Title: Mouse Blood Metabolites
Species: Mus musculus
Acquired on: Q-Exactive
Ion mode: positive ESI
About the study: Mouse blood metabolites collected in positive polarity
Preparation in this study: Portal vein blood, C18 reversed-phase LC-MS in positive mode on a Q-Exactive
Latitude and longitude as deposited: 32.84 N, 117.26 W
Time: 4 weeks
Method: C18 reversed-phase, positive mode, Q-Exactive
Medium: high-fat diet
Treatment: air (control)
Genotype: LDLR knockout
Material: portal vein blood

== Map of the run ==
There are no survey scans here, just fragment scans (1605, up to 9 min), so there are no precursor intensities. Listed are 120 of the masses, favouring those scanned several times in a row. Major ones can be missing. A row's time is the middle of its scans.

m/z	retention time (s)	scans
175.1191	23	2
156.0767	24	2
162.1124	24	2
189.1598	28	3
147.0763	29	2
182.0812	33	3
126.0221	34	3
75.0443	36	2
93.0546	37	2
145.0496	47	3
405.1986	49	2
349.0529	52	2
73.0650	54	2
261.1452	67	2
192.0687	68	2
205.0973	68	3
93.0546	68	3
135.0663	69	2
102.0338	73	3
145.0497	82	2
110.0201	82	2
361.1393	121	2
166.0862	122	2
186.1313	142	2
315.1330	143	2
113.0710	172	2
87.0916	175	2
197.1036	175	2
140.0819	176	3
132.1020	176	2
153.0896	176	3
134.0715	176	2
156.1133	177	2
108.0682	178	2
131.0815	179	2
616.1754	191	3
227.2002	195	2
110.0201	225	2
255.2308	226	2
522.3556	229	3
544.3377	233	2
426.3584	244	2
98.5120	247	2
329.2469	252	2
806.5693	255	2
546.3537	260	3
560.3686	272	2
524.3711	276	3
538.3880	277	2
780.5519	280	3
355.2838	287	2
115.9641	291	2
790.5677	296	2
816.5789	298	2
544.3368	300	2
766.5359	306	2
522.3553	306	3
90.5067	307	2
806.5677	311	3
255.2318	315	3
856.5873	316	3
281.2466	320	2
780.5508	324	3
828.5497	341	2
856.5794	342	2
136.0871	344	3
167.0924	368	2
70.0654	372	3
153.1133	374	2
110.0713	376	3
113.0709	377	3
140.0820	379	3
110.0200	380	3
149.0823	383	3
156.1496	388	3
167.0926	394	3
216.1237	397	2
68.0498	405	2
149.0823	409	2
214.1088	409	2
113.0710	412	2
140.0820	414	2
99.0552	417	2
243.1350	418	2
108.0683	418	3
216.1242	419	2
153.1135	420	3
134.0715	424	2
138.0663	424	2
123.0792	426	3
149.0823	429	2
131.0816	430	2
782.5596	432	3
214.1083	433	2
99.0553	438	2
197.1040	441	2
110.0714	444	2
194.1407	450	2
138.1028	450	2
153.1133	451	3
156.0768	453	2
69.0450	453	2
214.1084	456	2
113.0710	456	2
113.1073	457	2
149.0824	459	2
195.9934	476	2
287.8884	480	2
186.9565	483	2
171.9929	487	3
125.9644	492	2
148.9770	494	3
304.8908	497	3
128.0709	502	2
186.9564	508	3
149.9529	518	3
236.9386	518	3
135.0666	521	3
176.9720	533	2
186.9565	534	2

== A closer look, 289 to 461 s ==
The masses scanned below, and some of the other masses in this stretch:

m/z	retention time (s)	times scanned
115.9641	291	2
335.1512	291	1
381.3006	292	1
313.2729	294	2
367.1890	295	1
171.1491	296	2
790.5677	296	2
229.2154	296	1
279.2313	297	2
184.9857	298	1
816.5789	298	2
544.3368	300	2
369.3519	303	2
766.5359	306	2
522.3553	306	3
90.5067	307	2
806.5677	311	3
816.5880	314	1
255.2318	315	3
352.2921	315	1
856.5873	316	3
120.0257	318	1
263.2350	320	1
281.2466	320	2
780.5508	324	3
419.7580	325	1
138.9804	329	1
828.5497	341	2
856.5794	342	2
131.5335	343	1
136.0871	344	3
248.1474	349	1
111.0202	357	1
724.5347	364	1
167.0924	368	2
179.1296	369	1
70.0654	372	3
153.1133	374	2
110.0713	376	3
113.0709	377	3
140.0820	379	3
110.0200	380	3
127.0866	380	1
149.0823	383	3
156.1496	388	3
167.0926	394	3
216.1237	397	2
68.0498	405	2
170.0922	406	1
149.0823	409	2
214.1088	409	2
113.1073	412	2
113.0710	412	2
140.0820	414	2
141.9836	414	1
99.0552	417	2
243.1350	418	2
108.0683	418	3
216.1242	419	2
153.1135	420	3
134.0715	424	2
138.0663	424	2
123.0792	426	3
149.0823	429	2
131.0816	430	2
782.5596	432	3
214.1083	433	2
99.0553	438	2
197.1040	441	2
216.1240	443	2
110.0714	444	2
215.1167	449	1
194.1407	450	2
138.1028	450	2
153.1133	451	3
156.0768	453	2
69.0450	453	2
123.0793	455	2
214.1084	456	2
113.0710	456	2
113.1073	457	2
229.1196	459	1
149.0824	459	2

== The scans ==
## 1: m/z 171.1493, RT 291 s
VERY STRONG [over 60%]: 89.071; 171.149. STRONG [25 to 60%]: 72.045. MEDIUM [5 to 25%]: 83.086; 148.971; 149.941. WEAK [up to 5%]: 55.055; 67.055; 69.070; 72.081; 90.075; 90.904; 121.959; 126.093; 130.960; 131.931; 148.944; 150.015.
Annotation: C9H19N2O+; most likely C9H18N2O as [M+H]+. No structure assigned. Estimated probability 0.87.
Peaks: m/z 55.055 C4H7+ loss of C5H12N2O | m/z 72.045 C3H6NO+ loss of C6H13N | m/z 83.086 C6H11+ loss of C3H8N2O | m/z 89.071 C3H9N2O+ loss of C6H10 | m/z 171.149 C9H19N2O+ precursor
Ranked candidates for C9H18N2O [M+H]+: 3-Cyclohexyl-1,1-dimethylurea, CN(C)C(=O)NC1CCCCC1: 27% | not listed: 73%

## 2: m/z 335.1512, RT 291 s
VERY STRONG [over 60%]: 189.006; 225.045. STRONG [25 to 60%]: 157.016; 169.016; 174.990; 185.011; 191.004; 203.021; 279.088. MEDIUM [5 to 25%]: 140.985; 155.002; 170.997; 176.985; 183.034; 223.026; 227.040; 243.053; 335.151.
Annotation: Likely nickel adduct ion: NiC16H27N3O+. A better scan would help confirm this. Estimated probability 0.77.

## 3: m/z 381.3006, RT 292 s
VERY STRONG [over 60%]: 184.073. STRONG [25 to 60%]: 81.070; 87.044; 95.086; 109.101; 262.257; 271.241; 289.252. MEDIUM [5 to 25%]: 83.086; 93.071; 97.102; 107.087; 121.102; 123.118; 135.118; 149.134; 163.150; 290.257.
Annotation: By mass alone: 149.134 C11H17+, 121.102 C9H13+, 109.101 C8H13+, 107.087 C8H11+, 97.102 C7H13+, 95.086 C7H11+, 93.071 C7H9+, 87.044 C4H7O2+, 83.086 C6H11+, 81.070 C6H9+.

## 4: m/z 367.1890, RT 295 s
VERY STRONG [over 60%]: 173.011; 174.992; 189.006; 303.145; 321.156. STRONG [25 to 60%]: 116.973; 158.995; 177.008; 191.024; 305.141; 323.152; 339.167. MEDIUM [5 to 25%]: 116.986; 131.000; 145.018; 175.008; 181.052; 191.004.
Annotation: Unassigned.

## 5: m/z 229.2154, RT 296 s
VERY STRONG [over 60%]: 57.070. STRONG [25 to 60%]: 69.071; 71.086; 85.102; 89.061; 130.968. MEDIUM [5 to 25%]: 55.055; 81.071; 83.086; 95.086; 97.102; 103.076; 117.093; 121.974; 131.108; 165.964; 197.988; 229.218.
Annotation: [M+H]+ of C14H28O2; a weak lead is Myristic acid, CCCCCCCCCCCCCC(=O)O or something close to it. Estimated probability 0.62. Likely class: Fatty Acyls.
Peaks: m/z 55.055 C4H7+ loss of C10H22O2 | m/z 57.070 C4H9+ loss of C10H20O2 | m/z 69.071 C5H9+ loss of C9H20O2 | m/z 71.086 C5H11+ loss of C9H18O2 | m/z 81.071 C6H9+ | m/z 83.086 C6H11+ loss of C8H18O2 | m/z 85.102 C6H13+ loss of C8H16O2 | m/z 95.086 C7H11+ | m/z 97.102 C7H13+ loss of C7H16O2 | m/z 103.076 C5H11O2+ loss of C9H18 | m/z 229.218 C14H29O2+ precursor
Ranked candidates for C14H28O2 [M+H]+: Myristic acid, CCCCCCCCCCCCCC(=O)O: 29% | not listed: 71%

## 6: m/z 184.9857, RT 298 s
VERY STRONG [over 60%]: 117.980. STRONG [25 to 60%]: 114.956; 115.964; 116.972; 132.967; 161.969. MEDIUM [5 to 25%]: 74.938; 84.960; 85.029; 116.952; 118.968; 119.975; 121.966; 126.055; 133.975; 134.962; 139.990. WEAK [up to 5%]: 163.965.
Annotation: Likely inorganic or metal-containing ion. Estimated probability 0.80.

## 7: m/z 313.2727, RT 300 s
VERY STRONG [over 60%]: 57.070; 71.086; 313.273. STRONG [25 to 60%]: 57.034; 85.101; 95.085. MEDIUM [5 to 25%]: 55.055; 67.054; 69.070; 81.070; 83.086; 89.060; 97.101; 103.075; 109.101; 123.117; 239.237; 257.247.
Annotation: Ion formula probably C19H37O3+. A better scan would help confirm this. Estimated probability 0.78.
Peaks: m/z 55.055 C4H7+ | m/z 57.034 C3H5O+ | m/z 57.070 C4H9+ | m/z 67.054 C5H7+ | m/z 69.070 C5H9+ | m/z 71.086 C5H11+ | m/z 81.070 C6H9+ | m/z 83.086 C6H11+ | m/z 85.101 C6H13+ | m/z 95.085 C7H11+ | m/z 97.101 C7H13+ | m/z 103.075 C5H11O2+ | m/z 109.101 C8H13+ | m/z 123.117 C9H15+ loss of C10H22O3 | m/z 239.237 C16H31O+ loss of C3H6O2 | m/z 257.247 C16H33O2+ loss of C3H4O | m/z 313.273 C19H37O3+ precursor

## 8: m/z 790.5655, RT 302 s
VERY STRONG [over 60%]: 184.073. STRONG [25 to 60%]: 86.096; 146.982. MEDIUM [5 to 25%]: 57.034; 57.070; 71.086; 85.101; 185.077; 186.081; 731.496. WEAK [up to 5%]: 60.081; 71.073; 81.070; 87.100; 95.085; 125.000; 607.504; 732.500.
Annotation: Ion formula probably C44H82NNaO7P+. Estimated probability 0.56. Likely class: Glycerophospholipids.
Peaks: m/z 57.034 C3H5O+ | m/z 57.070 C4H9+ | m/z 71.086 C5H11+ | m/z 85.101 C6H13+ | m/z 86.096 C5H12N+ | m/z 146.982 C2H5NaO4P+ | m/z 731.496 C41H73NaO7P+ loss of C3H9N

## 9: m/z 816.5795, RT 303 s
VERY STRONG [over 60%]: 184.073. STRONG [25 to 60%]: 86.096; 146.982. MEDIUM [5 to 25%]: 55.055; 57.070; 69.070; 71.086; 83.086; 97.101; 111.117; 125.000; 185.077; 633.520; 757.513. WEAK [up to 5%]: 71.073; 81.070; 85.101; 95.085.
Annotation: Tentatively the lipid PC 36:3;O2 (C44H82NO10P, [M+H]+). A better scan would help confirm this. Estimated probability 0.59.
Peaks: m/z 55.055 C4H7+ | m/z 57.070 C4H9+ | m/z 69.070 C5H9+ | m/z 71.086 C5H11+ | m/z 81.070 C6H9+ | m/z 83.086 C6H11+ | m/z 86.096 C5H12N+ | m/z 95.085 C7H11+ | m/z 97.101 C7H13+ | m/z 111.117 C8H15+ | m/z 125.000 C2H6O4P+ | m/z 184.073 C5H15NO4P+

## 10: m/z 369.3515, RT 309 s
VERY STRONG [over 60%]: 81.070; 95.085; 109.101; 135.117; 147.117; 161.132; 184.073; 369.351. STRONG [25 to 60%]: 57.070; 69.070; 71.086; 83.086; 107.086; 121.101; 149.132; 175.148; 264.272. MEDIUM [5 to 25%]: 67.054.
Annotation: By mass alone: 161.132 C12H17+, 149.132 C11H17+, 147.117 C11H15+, 135.117 C10H15+, 121.101 C9H13+, 109.101 C8H13+, 107.086 C8H11+, 95.085 C7H11+, 83.086 C6H11+, 81.070 C6H9+, 71.086 C5H11+, 69.070 C5H9+, 67.054 C5H7+, 57.070 C4H9+.

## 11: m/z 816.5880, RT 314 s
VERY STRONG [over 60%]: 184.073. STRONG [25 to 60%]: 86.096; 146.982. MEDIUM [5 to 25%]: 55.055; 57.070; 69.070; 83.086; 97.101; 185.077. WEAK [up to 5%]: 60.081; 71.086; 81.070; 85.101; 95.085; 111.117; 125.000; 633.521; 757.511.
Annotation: Ion formula probably C46H84NNaO7P+. Estimated probability 0.57.
Peaks: m/z 55.055 C4H7+ | m/z 57.070 C4H9+ | m/z 69.070 C5H9+ | m/z 83.086 C6H11+ | m/z 86.096 C5H12N+ | m/z 97.101 C7H13+ | m/z 146.982 C2H5NaO4P+

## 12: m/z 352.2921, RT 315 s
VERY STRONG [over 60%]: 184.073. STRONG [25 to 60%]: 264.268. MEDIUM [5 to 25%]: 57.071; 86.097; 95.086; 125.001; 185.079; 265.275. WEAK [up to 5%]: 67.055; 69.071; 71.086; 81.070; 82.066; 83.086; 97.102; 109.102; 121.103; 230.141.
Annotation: By mass alone: 95.086 C7H11+, 86.097 C5H12N+, 57.071 C4H9+.

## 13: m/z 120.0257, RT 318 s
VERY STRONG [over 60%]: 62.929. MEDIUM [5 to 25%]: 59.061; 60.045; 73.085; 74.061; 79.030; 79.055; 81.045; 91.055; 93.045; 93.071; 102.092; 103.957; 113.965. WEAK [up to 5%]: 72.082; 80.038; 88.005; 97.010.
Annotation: Not annotated.

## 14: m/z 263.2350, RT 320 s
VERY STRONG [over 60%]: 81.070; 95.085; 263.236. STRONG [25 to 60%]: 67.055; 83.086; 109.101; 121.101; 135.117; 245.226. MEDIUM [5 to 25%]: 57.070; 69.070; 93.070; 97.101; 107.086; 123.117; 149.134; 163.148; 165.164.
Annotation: Composition C18H31O+; not identified further. Estimated probability 1.00.
Peaks: m/z 57.070 C4H9+ | m/z 67.055 C5H7+ loss of C13H24O | m/z 69.070 C5H9+ loss of C13H22O | m/z 81.070 C6H9+ loss of C12H22O | m/z 83.086 C6H11+ loss of C12H20O | m/z 93.070 C7H9+ loss of C11H22O | m/z 95.085 C7H11+ loss of C11H20O | m/z 97.101 C7H13+ loss of C11H18O | m/z 107.086 C8H11+ loss of C10H20O | m/z 109.101 C8H13+ loss of C10H18O | m/z 121.101 C9H13+ loss of C9H18O | m/z 123.117 C9H15+ loss of C9H16O | m/z 135.117 C10H15+ loss of C8H16O | m/z 163.148 C12H19+ loss of C6H12O | m/z 165.164 C12H21+ loss of C6H10O | m/z 245.226 C18H29+ loss of H2O | m/z 263.236 C18H31O+ precursor

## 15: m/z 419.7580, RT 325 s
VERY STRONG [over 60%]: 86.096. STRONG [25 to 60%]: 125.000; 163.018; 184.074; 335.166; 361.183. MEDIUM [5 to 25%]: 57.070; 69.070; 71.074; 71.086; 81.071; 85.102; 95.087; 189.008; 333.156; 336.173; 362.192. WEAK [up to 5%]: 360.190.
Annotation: By mass alone: 95.087 C7H11+, 86.096 C5H12N+, 85.102 C6H13+, 81.071 C6H9+, 71.086 C5H11+, 69.070 C5H9+, 57.070 C4H9+.

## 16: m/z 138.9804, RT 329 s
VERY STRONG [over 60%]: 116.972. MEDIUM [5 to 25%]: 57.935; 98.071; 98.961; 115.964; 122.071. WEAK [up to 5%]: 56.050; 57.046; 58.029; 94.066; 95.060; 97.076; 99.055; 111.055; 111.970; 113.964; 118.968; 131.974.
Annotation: Likely inorganic or metal-containing ion. Estimated probability 0.80.

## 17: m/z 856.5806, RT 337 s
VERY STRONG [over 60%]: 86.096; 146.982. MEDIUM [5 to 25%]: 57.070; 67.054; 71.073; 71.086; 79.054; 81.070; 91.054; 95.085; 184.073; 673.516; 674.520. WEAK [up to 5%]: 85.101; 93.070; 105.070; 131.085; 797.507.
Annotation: Likely the lipid PC 40:6 (C48H84NO8P, [M+Na]+). Estimated probability 0.82.
Peaks: m/z 57.070 C4H9+ | m/z 67.054 C5H7+ | m/z 71.086 C5H11+ | m/z 79.054 C6H7+ | m/z 81.070 C6H9+ | m/z 85.101 C6H13+ | m/z 86.096 C5H12N+ | m/z 91.054 C7H7+ | m/z 93.070 C7H9+ | m/z 95.085 C7H11+ | m/z 105.070 C8H9+ | m/z 131.085 C10H11+ | m/z 146.982 C2H5NaO4P+ | m/z 797.507 C45H75NaO8P+ loss of C3H9N

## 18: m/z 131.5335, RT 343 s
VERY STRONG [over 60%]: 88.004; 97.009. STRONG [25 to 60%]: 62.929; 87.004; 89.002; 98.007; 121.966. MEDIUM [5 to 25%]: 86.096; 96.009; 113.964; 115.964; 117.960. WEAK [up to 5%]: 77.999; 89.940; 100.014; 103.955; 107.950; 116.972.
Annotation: No annotation.

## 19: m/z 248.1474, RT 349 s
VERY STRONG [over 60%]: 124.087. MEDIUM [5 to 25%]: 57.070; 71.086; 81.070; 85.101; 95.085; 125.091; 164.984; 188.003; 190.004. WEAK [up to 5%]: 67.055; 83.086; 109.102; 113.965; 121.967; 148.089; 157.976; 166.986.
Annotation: By mass alone: 95.085 C7H11+, 85.101 C6H13+, 81.070 C6H9+, 71.086 C5H11+, 57.070 C4H9+. Candidate ion formulas, none certain: C11H22NO5+, score 0.18.

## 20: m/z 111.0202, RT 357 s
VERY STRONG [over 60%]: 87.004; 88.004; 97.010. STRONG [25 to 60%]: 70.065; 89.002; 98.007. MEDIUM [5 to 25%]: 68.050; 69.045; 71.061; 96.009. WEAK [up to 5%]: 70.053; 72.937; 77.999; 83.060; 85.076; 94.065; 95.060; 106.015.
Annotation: By mass alone: 96.009 C4H2NO2+.

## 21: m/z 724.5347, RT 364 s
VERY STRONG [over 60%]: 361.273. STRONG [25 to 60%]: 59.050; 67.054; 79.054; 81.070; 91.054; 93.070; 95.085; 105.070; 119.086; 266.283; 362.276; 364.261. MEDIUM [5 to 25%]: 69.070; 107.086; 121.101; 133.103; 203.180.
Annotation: Candidate ion formulas, none certain: C41H74NO9+, score 0.55. If right, neutral C41H73NO9, [M+H]+. Under C41H74NO9+: fragments: 361.273 C23H37O3+, 266.283 C18H36N+, 203.180 C15H23+, 121.101 C9H13+, 119.086 C9H11+, 107.086 C8H11+, 105.070 C8H9+, 95.085 C7H11+, 93.070 C7H9+, 91.054 C7H7+, 81.070 C6H9+, 79.054 C6H7+, 69.070 C5H9+, 67.054 C5H7+, 59.050 C3H7O+.

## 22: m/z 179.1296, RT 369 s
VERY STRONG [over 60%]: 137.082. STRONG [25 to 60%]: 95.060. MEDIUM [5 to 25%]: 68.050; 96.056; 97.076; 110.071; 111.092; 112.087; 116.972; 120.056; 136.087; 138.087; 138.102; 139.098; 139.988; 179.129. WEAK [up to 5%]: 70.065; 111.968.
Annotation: C9H15N4+; most likely C9H14N4 as [M+H]+. No structure assigned. Estimated probability 0.71.
Peaks: m/z 68.050 C4H6N+ loss of C5H9N3 | m/z 70.065 C4H8N+ loss of C5H7N3 | m/z 95.060 C5H7N2+ loss of C4H8N2 | m/z 96.056 C4H6N3+ loss of C5H9N | m/z 97.076 C5H9N2+ loss of C4H6N2 | m/z 110.071 C5H8N3+ loss of C4H7N | m/z 111.092 C6H11N2+ loss of C3H4N2 | m/z 112.087 C5H10N3+ loss of C4H5N | m/z 120.056 C6H6N3+ loss of C3H9N | m/z 136.087 C7H10N3+ loss of C2H5N | m/z 137.082 C6H9N4+ loss of C3H6 | m/z 138.102 C7H12N3+ loss of C2H3N | m/z 139.098 C6H11N4+ loss of C3H4 | m/z 179.129 C9H15N4+ precursor

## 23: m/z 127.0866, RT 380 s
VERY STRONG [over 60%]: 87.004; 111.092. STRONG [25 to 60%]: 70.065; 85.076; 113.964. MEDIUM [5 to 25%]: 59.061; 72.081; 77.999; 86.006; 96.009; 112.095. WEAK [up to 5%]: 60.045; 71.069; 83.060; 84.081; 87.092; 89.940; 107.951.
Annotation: Composition C6H11N2O+; not identified further. A better scan would help confirm this.

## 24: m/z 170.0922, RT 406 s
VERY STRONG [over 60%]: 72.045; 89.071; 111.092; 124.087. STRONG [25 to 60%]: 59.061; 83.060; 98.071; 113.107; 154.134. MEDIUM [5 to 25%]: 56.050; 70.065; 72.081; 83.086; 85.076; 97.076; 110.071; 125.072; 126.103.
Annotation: C7H12N3O2+; most likely C7H11N3O2 as [M+H]+. No structure assigned. Estimated probability 0.78.
Peaks: m/z 56.050 C3H6N+ loss of C4H6N2O2 | m/z 59.061 C2H7N2+ loss of C5H5NO2 | m/z 70.065 C4H8N+ loss of C3H4N2O2 | m/z 72.045 C3H6NO+ loss of C4H6N2O | m/z 72.081 C4H10N+ loss of C3H2N2O2 | m/z 83.060 C4H7N2+ loss of C3H5NO2 | m/z 83.086 C6H11+ loss of CHN3O2 | m/z 85.076 C4H9N2+ loss of C3H3NO2 | m/z 89.071 C3H9N2O+ loss of C4H3NO | m/z 97.076 C5H9N2+ loss of C2H3NO2 | m/z 98.071 C4H8N3+ loss of C3H4O2 | m/z 110.071 C5H8N3+ loss of C2H4O2 | m/z 111.092 C6H11N2+ loss of CHNO2 | m/z 124.087 C6H10N3+ loss of CH2O2 | m/z 126.103 C6H12N3+ loss of CO2
Ranked candidates: 1-Methyl-L-histidine, Cn1cnc(CC(N)C(=O)O)c1 as [M+H]+: 6% | 3-methylhistidine, C[n+]1c[nH]cc1CC(N)C(=O)O as [M+H]+: 6% | 2-(1H-imidazol-5-ylmethylamino)propanoic acid, CC(NCc1cnc[nH]1)C(=O)O as [M+H]+: 4% | not listed: 84%

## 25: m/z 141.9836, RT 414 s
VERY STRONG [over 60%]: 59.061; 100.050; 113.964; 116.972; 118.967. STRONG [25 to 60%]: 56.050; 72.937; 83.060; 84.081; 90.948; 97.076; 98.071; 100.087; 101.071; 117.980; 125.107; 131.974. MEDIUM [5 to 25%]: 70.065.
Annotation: Unassigned.

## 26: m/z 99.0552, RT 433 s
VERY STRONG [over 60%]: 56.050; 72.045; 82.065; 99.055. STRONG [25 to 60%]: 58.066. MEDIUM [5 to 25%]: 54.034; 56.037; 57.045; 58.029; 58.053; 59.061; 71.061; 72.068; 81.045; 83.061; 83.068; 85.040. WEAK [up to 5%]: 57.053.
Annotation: C4H7N2O+; most likely C4H6N2O as [M+H]+. No structure assigned. Estimated probability 0.90.
Peaks: m/z 54.034 C3H4N+ loss of CH3NO | m/z 56.050 C3H6N+ loss of HNCO | m/z 57.045 C2H5N2+ loss of C2H2O | m/z 58.029 C2H4NO+ loss of C2H3N | m/z 71.061 C3H7N2+ loss of CO | m/z 72.045 C3H6NO+ loss of HCN | m/z 81.045 C4H5N2+ loss of H2O | m/z 85.040 C3H5N2O+ loss of CH2 | m/z 99.055 C4H7N2O+ precursor

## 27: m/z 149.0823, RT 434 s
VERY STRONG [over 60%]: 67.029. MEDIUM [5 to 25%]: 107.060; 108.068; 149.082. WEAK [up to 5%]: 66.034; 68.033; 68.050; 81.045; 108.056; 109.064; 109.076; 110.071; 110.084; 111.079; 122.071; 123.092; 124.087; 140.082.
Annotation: C7H9N4+; most likely C7H8N4 as [M+H]+. No structure assigned. Estimated probability 0.80.
Peaks: m/z 67.029 C3H3N2+ loss of C4H6N2 | m/z 107.060 C6H7N2+ loss of CH2N2 | m/z 109.076 C6H9N2+ loss of CN2 | m/z 122.071 C6H8N3+ loss of HCN | m/z 149.082 C7H9N4+ precursor
Ranked candidates for C7H8N4 [M+H]+: (2,6-dimethylpyrimidin-4-yl)cyanamide, Cc1cc(NC#N)nc(C)n1: 22% | (4,6-Dimethylpyrimidin-2-yl)cyanamide, Cc1cc(C)nc(NC#N)n1: 14% | 5,7-dimethyl-[1,2,4]triazolo[1,5-a]pyrimidine, Cc1cc(C)n2ncnc2n1: 10% | not listed: 54%

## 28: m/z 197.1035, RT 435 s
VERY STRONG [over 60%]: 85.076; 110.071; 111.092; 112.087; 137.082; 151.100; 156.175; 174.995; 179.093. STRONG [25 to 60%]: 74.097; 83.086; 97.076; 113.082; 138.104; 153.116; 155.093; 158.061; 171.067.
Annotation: Ion formula probably C8H13N4O2+. Estimated probability 0.54.
Peaks: m/z 83.086 C6H11+ loss of C2H2N4O2 | m/z 85.076 C4H9N2+ loss of C4H4N2O2 | m/z 97.076 C5H9N2+ loss of C3H4N2O2 | m/z 110.071 C5H8N3+ loss of C3H5NO2 | m/z 111.092 C6H11N2+ loss of C2H2N2O2 | m/z 112.087 C5H10N3+ loss of C3H3NO2 | m/z 113.082 C4H9N4+ loss of C4H4O2 | m/z 137.082 C6H9N4+ loss of C2H4O2 | m/z 155.093 C6H11N4O+ loss of C2H2O | m/z 179.093 C8H11N4O+ loss of H2O

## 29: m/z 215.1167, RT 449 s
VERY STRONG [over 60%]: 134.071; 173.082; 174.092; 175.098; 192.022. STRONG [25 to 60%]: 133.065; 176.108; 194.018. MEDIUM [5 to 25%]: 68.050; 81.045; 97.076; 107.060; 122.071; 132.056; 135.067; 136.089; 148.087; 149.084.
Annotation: By mass alone: 97.076 C5H9N2+, 81.045 C4H5N2+, 68.050 C4H6N+. Candidate ion formulas, none certain: C13H15N2O+, score 0.50.

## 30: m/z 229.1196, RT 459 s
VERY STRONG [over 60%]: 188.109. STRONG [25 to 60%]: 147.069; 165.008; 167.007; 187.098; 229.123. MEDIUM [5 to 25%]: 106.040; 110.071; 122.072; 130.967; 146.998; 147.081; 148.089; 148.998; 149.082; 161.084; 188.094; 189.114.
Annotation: Ion formula probably C11H13N6+. This spectrum alone may not be enough to confirm it. Some main peaks are unassigned, so the spectrum may be mixed.

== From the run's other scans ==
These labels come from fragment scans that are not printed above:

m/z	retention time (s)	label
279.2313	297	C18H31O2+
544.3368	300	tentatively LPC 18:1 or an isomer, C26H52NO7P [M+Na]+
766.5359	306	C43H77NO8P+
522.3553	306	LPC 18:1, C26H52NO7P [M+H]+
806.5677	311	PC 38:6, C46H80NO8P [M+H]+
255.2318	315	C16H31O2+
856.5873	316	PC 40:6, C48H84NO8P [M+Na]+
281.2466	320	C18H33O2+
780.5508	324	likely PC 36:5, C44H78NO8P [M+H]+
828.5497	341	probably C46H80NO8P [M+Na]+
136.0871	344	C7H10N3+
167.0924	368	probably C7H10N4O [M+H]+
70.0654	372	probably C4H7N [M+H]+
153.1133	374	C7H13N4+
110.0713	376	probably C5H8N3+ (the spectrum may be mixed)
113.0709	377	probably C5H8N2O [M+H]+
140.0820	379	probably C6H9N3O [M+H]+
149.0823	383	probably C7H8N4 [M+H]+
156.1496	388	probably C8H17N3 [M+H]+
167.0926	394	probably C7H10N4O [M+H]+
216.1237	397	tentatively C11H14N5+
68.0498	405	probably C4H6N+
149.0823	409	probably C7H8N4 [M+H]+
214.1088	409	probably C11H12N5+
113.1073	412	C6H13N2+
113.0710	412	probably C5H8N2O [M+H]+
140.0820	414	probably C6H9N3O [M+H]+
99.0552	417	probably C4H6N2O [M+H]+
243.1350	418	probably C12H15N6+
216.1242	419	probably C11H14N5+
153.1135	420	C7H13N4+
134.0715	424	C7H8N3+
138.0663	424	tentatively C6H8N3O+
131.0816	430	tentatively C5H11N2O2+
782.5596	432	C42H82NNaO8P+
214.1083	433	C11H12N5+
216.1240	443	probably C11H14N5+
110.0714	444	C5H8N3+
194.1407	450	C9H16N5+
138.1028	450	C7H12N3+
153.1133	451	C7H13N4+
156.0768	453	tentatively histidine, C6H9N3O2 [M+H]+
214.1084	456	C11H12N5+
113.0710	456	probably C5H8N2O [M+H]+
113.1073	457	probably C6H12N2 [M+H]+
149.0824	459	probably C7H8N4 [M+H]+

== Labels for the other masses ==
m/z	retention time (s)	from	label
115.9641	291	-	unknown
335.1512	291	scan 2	probably a nickel adduct ion
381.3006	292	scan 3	unknown
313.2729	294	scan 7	tentatively C19H37O3+
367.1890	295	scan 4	unknown
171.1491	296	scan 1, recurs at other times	probably C9H18N2O [M+H]+ (perhaps background, or a peak's tail)
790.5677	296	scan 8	tentatively C44H82NNaO7P+
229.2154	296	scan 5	tentatively Myristic acid or an isomer, C14H28O2 [M+H]+
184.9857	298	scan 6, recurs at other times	probably an inorganic or metal-containing ion (perhaps background, or a peak's tail)
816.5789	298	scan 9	tentatively PC 36:3;O2, C44H82NO10P [M+H]+
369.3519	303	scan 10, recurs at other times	unknown (perhaps background, or a peak's tail)
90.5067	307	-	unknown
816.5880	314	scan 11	tentatively C46H84NNaO7P+
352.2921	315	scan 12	unknown
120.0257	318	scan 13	unknown
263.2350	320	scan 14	C18H31O+
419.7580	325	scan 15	unknown
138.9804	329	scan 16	probably an inorganic or metal-containing ion
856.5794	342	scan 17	likely PC 40:6, C48H84NO8P [M+Na]+
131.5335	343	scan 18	unknown
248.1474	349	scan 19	unknown
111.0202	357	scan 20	unknown
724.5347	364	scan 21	unknown
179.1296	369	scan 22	probably C9H14N4 [M+H]+
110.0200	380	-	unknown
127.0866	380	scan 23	probably C6H11N2O+
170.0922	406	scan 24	probably C7H11N3O2 [M+H]+
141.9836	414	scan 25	unknown
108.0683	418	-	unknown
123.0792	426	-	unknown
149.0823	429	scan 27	probably C7H8N4 [M+H]+
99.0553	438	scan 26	probably C4H6N2O [M+H]+
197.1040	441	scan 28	tentatively C8H13N4O2+
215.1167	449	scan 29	unknown
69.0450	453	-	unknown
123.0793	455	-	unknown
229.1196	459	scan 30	tentatively C11H13N6+ (the spectrum may be mixed)